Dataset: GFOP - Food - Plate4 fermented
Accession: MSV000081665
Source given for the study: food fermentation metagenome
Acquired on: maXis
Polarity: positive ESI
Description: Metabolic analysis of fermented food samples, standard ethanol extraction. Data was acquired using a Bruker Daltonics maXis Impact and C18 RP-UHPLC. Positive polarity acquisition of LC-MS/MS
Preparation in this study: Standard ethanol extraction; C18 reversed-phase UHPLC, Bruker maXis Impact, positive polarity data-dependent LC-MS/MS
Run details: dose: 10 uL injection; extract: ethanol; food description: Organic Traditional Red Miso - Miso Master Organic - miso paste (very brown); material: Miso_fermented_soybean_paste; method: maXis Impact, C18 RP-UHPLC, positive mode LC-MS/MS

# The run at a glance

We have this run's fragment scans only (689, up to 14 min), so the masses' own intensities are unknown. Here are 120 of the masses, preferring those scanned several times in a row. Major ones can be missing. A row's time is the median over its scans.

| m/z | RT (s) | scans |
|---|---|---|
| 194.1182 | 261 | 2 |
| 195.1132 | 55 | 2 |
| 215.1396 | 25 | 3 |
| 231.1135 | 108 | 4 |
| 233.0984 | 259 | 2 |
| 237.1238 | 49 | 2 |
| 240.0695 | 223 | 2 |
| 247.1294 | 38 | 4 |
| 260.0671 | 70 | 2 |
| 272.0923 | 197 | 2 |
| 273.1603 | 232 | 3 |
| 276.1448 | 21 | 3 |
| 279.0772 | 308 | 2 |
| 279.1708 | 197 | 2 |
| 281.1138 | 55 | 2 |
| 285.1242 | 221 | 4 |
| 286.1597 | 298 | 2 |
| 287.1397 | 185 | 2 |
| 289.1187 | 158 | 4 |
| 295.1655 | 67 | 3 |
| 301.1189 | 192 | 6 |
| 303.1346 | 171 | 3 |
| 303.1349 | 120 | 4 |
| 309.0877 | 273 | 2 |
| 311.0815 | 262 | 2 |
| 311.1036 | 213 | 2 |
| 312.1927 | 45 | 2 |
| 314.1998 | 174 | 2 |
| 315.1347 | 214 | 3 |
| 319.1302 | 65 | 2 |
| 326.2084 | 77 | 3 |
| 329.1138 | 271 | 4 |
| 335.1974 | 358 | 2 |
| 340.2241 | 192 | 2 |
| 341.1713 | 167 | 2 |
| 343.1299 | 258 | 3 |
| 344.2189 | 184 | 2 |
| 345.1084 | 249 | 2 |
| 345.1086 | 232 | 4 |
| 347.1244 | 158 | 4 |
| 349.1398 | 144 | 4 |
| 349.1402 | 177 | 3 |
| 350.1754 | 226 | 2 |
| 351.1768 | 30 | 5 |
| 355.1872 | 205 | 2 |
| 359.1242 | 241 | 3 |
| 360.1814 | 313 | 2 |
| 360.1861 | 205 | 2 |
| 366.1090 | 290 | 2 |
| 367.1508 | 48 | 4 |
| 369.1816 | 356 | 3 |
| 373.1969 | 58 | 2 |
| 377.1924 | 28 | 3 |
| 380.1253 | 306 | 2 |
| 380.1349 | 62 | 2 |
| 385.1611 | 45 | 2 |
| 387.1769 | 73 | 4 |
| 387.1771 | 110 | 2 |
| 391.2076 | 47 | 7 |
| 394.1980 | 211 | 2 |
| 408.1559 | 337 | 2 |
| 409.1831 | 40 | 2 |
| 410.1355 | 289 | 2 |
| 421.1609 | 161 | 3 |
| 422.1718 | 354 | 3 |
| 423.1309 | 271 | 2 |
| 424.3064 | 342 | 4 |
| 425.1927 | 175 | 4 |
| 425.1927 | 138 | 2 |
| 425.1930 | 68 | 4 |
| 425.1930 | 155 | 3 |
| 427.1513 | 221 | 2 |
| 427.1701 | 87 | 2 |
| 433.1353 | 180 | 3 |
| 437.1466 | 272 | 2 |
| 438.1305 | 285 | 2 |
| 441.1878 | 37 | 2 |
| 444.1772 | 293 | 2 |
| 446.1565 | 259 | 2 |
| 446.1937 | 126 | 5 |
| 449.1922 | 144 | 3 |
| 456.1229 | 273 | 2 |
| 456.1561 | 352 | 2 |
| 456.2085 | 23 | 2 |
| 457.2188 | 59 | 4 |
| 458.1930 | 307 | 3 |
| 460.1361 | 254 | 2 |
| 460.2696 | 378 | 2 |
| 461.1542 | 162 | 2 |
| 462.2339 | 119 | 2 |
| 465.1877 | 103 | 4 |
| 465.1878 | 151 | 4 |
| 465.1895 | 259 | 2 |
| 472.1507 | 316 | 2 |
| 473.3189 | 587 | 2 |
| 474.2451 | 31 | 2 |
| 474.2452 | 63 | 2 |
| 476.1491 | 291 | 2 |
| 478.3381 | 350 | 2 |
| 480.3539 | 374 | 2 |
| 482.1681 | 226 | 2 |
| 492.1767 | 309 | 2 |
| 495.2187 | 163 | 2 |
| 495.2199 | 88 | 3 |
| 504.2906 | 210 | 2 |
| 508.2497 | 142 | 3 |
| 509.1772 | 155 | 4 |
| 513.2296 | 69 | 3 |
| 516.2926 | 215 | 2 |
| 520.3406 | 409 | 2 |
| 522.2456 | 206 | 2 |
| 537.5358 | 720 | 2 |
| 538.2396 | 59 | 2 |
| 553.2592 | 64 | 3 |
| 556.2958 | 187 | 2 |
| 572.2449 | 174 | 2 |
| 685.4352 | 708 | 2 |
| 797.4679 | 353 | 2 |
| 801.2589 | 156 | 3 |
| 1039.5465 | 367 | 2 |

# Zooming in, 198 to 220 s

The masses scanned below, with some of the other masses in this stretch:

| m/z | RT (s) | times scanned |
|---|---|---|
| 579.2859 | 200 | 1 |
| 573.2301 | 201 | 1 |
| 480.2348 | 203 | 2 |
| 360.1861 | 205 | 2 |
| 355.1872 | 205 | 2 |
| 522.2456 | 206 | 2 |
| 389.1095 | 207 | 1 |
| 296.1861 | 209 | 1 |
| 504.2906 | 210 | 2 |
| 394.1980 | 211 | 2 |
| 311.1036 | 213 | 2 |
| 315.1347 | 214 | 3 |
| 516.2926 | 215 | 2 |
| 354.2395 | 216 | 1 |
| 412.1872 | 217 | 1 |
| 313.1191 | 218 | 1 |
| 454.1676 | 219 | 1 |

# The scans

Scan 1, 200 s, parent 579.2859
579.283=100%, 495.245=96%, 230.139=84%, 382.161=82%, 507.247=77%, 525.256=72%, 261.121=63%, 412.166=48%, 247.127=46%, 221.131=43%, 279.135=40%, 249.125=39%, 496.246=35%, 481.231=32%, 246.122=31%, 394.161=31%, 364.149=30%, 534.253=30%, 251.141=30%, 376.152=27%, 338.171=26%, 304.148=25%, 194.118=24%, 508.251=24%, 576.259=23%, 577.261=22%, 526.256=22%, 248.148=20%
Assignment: Losses from the precursor: 3 H2O to 525.256.

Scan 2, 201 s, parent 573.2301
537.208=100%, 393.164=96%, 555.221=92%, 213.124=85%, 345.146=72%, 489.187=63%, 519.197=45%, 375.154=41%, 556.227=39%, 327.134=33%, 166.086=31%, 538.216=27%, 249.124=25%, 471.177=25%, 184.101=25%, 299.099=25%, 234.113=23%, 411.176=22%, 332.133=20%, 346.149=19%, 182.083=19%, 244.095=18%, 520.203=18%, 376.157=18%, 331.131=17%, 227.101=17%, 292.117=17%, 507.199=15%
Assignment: Formula only (level 4): C25H27F3N10O3, [M+H]+.
Peak formulas, by exact mass:
  m/z 555.221 C25H26F3N10O2+ (loss of H2O)
  m/z 538.216 C25H25F3N10O+•
  m/z 537.208 C25H25F2N9O3+•
  m/z 519.197 C22H24F3N9O3+•
  m/z 507.199 C24H22F3N10+
  m/z 489.187 C23H24F3N6O3+ (loss of C2H4N4)
  m/z 471.177 C23H22F3N6O2+ (loss of C2H6N4O)
  m/z 393.164 C21H19F2N6+ (loss of C4H9FN4O3)
  m/z 327.134 C11H16FN8O3+
  m/z 213.124 C10H17N2O3+
  m/z 182.083 C9H12NO3+

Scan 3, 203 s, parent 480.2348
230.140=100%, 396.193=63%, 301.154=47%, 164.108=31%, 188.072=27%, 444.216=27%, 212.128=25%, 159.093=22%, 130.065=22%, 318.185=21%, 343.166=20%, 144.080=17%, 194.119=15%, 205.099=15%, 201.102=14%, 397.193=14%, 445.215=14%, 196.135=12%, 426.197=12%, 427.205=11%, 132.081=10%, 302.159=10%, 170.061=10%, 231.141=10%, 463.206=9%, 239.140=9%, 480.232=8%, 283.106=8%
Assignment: C23H34N3O8+; most likely C23H33N3O8 as [M+H]+. No structure assigned. Estimated probability 0.89.
Candidates for C23H33N3O8 [M+H]+, with the chance of each:
  CC(C)CC(NCC(=O)C(O)C(O)C(O)CO)C(=O)NC(Cc1c[nH]c2ccccc12)C(=O)O (in silico): 15%
  CCC(C)C(NCC(=O)C(O)C(O)C(O)CO)C(=O)NC(Cc1c[nH]c2ccccc12)C(=O)O (in silico): 4%
  other: 81%
Peak formulas, by exact mass:
  m/z 480.232 C23H34N3O8+ precursor
  m/z 444.216 C23H30N3O6+ (loss of 2 H2O)
  m/z 396.193 C22H26N3O4+
  m/z 343.166 C19H23N2O4+ (loss of C4H11NO4)
  m/z 318.185 C19H26O4+•
  m/z 239.140 C12H19N2O3+
  m/z 230.140 C11H20NO4+
  m/z 212.128 C11H18NO3+
  m/z 201.102 C12H13N2O+
  m/z 196.135 C11H18NO2+
  m/z 194.119 C11H16NO2+
  m/z 188.072 C11H10NO2+
  m/z 170.061 C11H8NO+
  m/z 164.108 C10H14NO+
  m/z 159.093 C10H11N2+
  m/z 132.081 C9H10N+
  m/z 130.065 C9H8N+

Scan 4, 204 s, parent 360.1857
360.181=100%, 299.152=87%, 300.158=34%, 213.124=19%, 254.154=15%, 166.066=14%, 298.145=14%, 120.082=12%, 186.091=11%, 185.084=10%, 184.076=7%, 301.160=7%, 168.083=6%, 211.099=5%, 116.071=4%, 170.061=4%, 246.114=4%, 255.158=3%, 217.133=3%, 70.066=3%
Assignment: By mass alone: 120.082 C8H10N+, 116.071 C5H10NO2+.

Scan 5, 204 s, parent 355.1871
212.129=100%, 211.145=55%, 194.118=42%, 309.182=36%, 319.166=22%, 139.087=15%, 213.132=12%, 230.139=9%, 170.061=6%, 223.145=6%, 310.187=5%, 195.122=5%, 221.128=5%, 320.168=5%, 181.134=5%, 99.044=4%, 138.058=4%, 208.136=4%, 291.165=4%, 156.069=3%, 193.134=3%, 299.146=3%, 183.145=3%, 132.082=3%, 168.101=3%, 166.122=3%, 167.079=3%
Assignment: The ion is C17H27N2O6+. Estimated probability 0.95.
Candidates for C17H26N2O6 [M+H]+, with the chance of each:
  CC(C)CC1C(=O)N2CCCC2C2(O)OC(C(=O)O)(C(C)C)C(=O)N12: 14%
  O=C(O)CC=CCC(=O)NCCCCCNC(=O)CC=CCC(=O)O (in silico): 3%
  other: 83%
Peak formulas, by exact mass:
  m/z 319.166 C17H23N2O4+ (loss of 2 H2O)
  m/z 309.182 C16H25N2O4+ (loss of CH2O2)
  m/z 230.139 C11H20NO4+ (loss of C6H7NO2)
  m/z 223.145 C12H19N2O2+ (loss of C5H8O4)
  m/z 212.129 C11H18NO3+ (loss of C6H9NO3)
  m/z 211.145 C11H19N2O2+ (loss of C6H8O4)
  m/z 194.118 C11H16NO2+ (loss of C6H11NO4)
  m/z 181.134 C10H17N2O+ (loss of C7H10O5)
  m/z 170.061 C11H8NO+
  m/z 139.087 C7H11N2O+
  m/z 99.044 C5H7O2+

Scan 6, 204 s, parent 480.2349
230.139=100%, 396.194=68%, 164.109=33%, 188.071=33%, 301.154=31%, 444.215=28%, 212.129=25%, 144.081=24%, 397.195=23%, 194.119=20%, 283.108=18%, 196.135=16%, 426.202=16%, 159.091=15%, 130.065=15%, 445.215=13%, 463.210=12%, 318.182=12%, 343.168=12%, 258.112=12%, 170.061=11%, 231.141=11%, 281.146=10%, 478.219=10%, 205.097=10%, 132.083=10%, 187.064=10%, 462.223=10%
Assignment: C23H34N3O8+; most likely C23H33N3O8 as [M+H]+. No structure assigned. Estimated probability 0.90. Class: Carboxylic acids and derivatives.
Candidates for C23H33N3O8 [M+H]+, with the chance of each:
  CC(C)CC(NCC(=O)C(O)C(O)C(O)CO)C(=O)NC(Cc1c[nH]c2ccccc12)C(=O)O (in silico): 15%
  CCC(C)C(NCC(=O)C(O)C(O)C(O)CO)C(=O)NC(Cc1c[nH]c2ccccc12)C(=O)O (in silico): 4%
  other: 81%
Peak formulas, by exact mass:
  m/z 463.210 C23H31N2O8+ (loss of NH3)
  m/z 444.215 C23H30N3O6+ (loss of 2 H2O)
  m/z 426.202 C20H30N2O8+•
  m/z 396.194 C22H26N3O4+
  m/z 343.168 C22H21N3O+•
  m/z 318.182 C17H24N3O3+ (loss of C6H10O5)
  m/z 230.139 C11H20NO4+
  m/z 212.129 C11H18NO3+
  m/z 196.135 C11H18NO2+
  m/z 188.071 C11H10NO2+
  m/z 187.064 C11H9NO2+•
  m/z 170.061 C11H8NO+
  m/z 144.081 C10H10N+
  m/z 130.065 C9H8N+

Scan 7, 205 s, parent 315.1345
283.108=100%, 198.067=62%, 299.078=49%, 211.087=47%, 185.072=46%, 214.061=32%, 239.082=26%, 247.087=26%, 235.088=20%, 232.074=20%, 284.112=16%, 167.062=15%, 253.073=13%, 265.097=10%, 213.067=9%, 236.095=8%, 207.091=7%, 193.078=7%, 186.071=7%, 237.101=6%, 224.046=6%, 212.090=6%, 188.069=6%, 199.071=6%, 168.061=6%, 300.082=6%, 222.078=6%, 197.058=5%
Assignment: C17H19N2O4+; most likely C17H18N2O4 as [M+H]+. No structure assigned. Estimated probability 0.94.
Candidates for C17H18N2O4 [M+H]+, with the chance of each:
  COC(CC(=O)c1nccc2c1[nH]c1ccccc12)C(O)CO (in silico): 13%
  other: 87%
Peak formulas, by exact mass:
  m/z 283.108 C16H15N2O3+ (loss of CH4O)
  m/z 247.087 C16H11N2O+
  m/z 239.082 C14H11N2O2+ (loss of C3H8O2)
  m/z 235.088 C15H11N2O+
  m/z 232.074 C13H12O4+•
  m/z 213.067 C12H9N2O2+ (loss of C5H10O2)
  m/z 211.087 C13H11N2O+ (loss of C4H8O3)
  m/z 198.067 C13H10O2+•
  m/z 185.072 C11H9N2O+ (loss of C6H10O3)
  m/z 167.062 C11H7N2+ (loss of C6H12O4)

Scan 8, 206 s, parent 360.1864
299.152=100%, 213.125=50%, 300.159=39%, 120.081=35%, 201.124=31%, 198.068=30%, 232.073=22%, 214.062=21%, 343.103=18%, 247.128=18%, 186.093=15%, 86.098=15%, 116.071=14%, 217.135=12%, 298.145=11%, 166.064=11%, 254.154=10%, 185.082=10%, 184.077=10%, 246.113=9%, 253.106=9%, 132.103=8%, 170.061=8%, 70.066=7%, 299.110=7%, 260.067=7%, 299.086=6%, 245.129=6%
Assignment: By mass alone: 120.081 C8H10N+, 116.071 C5H10NO2+. Often a marker: 120.081 (phenylalanine immonium); isomers are possible.

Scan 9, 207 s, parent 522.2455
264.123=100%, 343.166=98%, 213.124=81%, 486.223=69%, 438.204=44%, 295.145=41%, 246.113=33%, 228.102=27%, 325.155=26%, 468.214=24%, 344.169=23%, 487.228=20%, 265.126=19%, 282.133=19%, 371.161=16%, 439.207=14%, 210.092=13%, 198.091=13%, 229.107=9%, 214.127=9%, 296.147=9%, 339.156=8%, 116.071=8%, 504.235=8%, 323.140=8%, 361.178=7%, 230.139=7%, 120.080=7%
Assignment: C25H36N3O9+; most likely C25H35N3O9 as [M+H]+. No structure assigned. Estimated probability 0.93.
Candidates for C25H35N3O9 [M+H]+, with the chance of each:
  O=C(CNC(Cc1ccccc1)C(=O)N1CCCC1C(=O)N1CCCC1C(=O)O)C(O)C(O)C(O)CO (in silico): 14%
  O=C(O)C1CCCN1C(=O)C1CCCN1C(=O)C(Cc1ccccc1)NCC1(O)OC(CO)C(O)C1O (in silico): 4%
  other: 82%
Peak formulas, by exact mass:
  m/z 504.235 C25H34N3O8+ (loss of H2O)
  m/z 486.223 C25H32N3O7+ (loss of 2 H2O)
  m/z 468.214 C25H30N3O6+ (loss of 3 H2O)
  m/z 438.204 C24H28N3O5+
  m/z 371.161 C20H23N2O5+ (loss of C5H13NO4)
  m/z 361.178 C19H25N2O5+ (loss of C6H11NO4)
  m/z 343.166 C19H23N2O4+ (loss of C6H13NO5)
  m/z 339.156 C16H23N2O6+ (loss of C9H13NO3)
  m/z 325.155 C19H21N2O3+ (loss of C6H15NO6)
  m/z 295.145 C18H19N2O2+
  m/z 264.123 C14H18NO4+
  m/z 246.113 C14H16NO3+
  m/z 230.139 C11H20NO4+
  m/z 228.102 C14H14NO2+
  m/z 213.124 C10H17N2O3+
  m/z 210.092 C14H12NO+
  m/z 198.091 C13H12NO+
  m/z 120.080 C8H10N+
  m/z 116.071 C5H10NO2+

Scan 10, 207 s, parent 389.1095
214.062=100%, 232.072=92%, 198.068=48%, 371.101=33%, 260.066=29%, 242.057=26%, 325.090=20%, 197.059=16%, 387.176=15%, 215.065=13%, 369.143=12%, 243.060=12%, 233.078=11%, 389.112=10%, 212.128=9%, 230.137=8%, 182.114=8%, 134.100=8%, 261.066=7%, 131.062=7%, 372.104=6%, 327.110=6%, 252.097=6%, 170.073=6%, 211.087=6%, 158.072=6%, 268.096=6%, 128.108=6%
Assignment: Losses from the precursor: C5H7NO3 to 260.066. By mass alone: 158.072 C9H8N3+, 128.108 C7H14NO+.

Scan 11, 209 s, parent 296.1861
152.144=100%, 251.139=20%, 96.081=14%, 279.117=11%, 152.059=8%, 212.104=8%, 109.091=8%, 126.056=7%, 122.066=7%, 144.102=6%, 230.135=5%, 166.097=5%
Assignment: Best ion formula, uncertain: C16H26NO4+. Estimated probability 0.84.
Peak formulas, by exact mass:
  m/z 152.144 C10H18N+ (loss of C6H8O4)
  m/z 144.102 C7H14NO2+ (loss of C9H12O2)
  m/z 126.056 C6H8NO2+ (loss of C10H18O2)
  m/z 96.081 C6H10N+

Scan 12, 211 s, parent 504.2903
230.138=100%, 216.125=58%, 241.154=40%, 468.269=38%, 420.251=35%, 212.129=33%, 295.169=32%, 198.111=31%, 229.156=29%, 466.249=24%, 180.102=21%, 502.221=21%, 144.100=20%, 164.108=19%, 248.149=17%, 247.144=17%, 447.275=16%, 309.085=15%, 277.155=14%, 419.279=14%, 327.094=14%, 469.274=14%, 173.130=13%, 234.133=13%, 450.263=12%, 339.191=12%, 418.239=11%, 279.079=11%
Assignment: Losses from the precursor: 2 H2O to 468.269.

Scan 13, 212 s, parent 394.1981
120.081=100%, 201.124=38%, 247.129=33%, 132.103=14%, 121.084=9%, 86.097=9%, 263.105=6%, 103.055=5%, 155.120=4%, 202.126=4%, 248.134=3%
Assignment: [M+H]+ of C19H27N3O6; a weak lead is Phe-Leu-Asp, CC(C)CC(NC(=O)C(N)Cc1ccccc1)C(=O)NC(CC(=O)O)C(=O)O or something close to it. Estimated probability 0.52. Class: Carboxylic acids and derivatives.
Peak formulas, by exact mass:
  m/z 247.129 C10H19N2O5+ (loss of C9H9NO)
  m/z 201.124 C9H17N2O3+ (loss of C10H11NO3)
  m/z 132.103 C6H14NO2+
  m/z 120.081 C8H10N+
  m/z 103.055 C8H7+
  m/z 86.097 C5H12N+

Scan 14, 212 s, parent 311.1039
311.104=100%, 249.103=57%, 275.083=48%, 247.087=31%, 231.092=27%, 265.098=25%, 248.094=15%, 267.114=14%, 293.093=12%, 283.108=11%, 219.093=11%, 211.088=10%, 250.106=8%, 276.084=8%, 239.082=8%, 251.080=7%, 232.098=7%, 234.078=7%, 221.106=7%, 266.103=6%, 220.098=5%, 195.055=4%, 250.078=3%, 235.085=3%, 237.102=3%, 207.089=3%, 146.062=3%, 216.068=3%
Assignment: C17H15N2O4+; most likely C17H14N2O4 as [M+H]+. No structure assigned. Estimated probability 0.97.
Peak formulas, by exact mass:
  m/z 311.104 C17H15N2O4+ precursor
  m/z 293.093 C17H13N2O3+ (loss of H2O)
  m/z 283.108 C16H15N2O3+ (loss of CO)
  m/z 275.083 C17H11N2O2+ (loss of 2 H2O)
  m/z 267.114 C16H15N2O2+ (loss of CO2)
  m/z 265.098 C16H13N2O2+ (loss of CH2O2)
  m/z 249.103 C16H13N2O+ (loss of CH2O3)
  m/z 247.087 C16H11N2O+ (loss of CH2O2 + H2O)
  m/z 239.082 C14H11N2O2+ (loss of C3H4O2)
  m/z 237.102 C15H13N2O+ (loss of C2H2O3)
  m/z 234.078 C12H12NO4+ (loss of C5H3N)
  m/z 231.092 C16H11N2+ (loss of CH4O4)
  m/z 211.088 C13H11N2O+ (loss of C4H4O3)
  m/z 195.055 C12H7N2O+ (loss of C5H8O3)

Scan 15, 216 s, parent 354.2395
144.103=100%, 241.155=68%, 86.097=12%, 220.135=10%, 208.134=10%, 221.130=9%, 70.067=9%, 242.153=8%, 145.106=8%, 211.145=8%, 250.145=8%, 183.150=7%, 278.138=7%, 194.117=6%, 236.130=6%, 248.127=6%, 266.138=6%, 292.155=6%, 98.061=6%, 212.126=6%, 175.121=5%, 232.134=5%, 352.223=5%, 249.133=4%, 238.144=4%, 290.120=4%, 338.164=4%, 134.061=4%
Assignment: C18H32N3O4+; most likely C18H31N3O4 as [M+H]+. No structure assigned. Estimated probability 0.99.
Peak formulas, by exact mass:
  m/z 250.145 C14H20NO3+ (loss of C4H12N2O)
  m/z 241.155 C12H21N2O3+ (loss of C6H11NO)
  m/z 238.144 C13H20NO3+ (loss of C5H12N2O)
  m/z 220.135 C13H18NO2+ (loss of C5H14N2O2)
  m/z 211.145 C11H19N2O2+ (loss of C7H13NO2)
  m/z 208.134 C12H18NO2+ (loss of C6H14N2O2)
  m/z 194.117 C11H16NO2+ (loss of C7H16N2O2)
  m/z 183.150 C10H19N2O+ (loss of C8H13NO3)
  m/z 144.103 C7H14NO2+
  m/z 98.061 C5H8NO+
  m/z 86.097 C5H12N+

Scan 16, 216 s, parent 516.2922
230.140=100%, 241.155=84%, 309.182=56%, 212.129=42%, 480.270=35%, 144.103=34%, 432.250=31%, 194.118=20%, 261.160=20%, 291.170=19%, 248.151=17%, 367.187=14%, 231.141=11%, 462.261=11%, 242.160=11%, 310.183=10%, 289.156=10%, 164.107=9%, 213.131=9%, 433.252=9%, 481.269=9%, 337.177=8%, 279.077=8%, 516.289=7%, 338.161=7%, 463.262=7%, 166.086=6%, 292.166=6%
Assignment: Losses from the precursor: 2 H2O to 480.270, 3 H2O to 462.261. By mass alone: 144.103 C7H14NO2+.

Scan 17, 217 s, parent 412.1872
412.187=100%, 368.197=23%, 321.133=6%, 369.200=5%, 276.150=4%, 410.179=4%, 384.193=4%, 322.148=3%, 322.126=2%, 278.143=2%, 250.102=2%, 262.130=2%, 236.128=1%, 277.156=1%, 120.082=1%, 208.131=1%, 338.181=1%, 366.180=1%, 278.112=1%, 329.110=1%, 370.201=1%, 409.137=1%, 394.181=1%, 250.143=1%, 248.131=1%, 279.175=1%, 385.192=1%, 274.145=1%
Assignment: Losses from the precursor: CO to 384.193, CO2 to 368.197.

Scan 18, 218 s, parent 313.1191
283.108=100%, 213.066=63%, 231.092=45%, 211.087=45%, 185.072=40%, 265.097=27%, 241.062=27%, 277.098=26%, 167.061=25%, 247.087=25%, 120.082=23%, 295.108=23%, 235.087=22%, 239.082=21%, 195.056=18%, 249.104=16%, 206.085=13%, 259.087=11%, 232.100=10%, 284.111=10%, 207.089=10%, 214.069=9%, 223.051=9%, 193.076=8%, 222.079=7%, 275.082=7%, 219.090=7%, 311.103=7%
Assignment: C17H17N2O4+; most likely C17H16N2O4 as [M+H]+. No structure assigned. Estimated probability 0.95.
Peak formulas, by exact mass:
  m/z 295.108 C17H15N2O3+ (loss of H2O)
  m/z 283.108 C16H15N2O3+ (loss of CH2O)
  m/z 277.098 C17H13N2O2+ (loss of 2 H2O)
  m/z 259.087 C17H11N2O+ (loss of 3 H2O)
  m/z 249.104 C16H13N2O+ (loss of CH2O2 + H2O)
  m/z 247.087 C16H11N2O+
  m/z 241.062 C13H9N2O3+ (loss of C4H8O)
  m/z 239.082 C14H11N2O2+ (loss of C3H6O2)
  m/z 235.087 C15H11N2O+ (loss of C2H6O3)
  m/z 232.100 C16H12N2+•
  m/z 231.092 C16H11N2+
  m/z 223.051 C13H7N2O2+ (loss of C4H10O2)
  m/z 213.066 C12H9N2O2+ (loss of C5H8O2)
  m/z 211.087 C13H11N2O+ (loss of C4H6O3)
  m/z 206.085 C14H10N2+•
  m/z 195.056 C12H7N2O+ (loss of C5H10O3)
  m/z 193.076 C13H9N2+ (loss of C4H8O4)
  m/z 185.072 C11H9N2O+ (loss of C6H8O3)
  m/z 167.061 C11H7N2+ (loss of C6H10O4)
  m/z 120.082 C8H10N+ (loss of C9H7NO4)

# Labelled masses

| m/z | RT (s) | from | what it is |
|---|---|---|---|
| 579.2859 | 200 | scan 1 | unlabelled |
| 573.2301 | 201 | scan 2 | probably C25H27F3N10O3 [M+H]+ |
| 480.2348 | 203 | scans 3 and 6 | probably C23H33N3O8 [M+H]+ |
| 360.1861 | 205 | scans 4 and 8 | unlabelled |
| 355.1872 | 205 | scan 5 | C17H27N2O6+ |
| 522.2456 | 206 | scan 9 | probably C25H35N3O9 [M+H]+ |
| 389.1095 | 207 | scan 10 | unlabelled |
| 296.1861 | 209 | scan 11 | tentatively C16H26NO4+ |
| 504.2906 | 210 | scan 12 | unlabelled |
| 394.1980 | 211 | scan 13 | tentatively Phe-Leu-Asp or an isomer, C19H27N3O6 [M+H]+ |
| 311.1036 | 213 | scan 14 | probably C17H14N2O4 [M+H]+ |
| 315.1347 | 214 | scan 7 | probably C17H18N2O4 [M+H]+ |
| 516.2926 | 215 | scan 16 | unlabelled |
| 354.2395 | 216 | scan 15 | probably C18H31N3O4 [M+H]+ |
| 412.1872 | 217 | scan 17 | unlabelled |
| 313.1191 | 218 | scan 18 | probably C17H16N2O4 [M+H]+ |
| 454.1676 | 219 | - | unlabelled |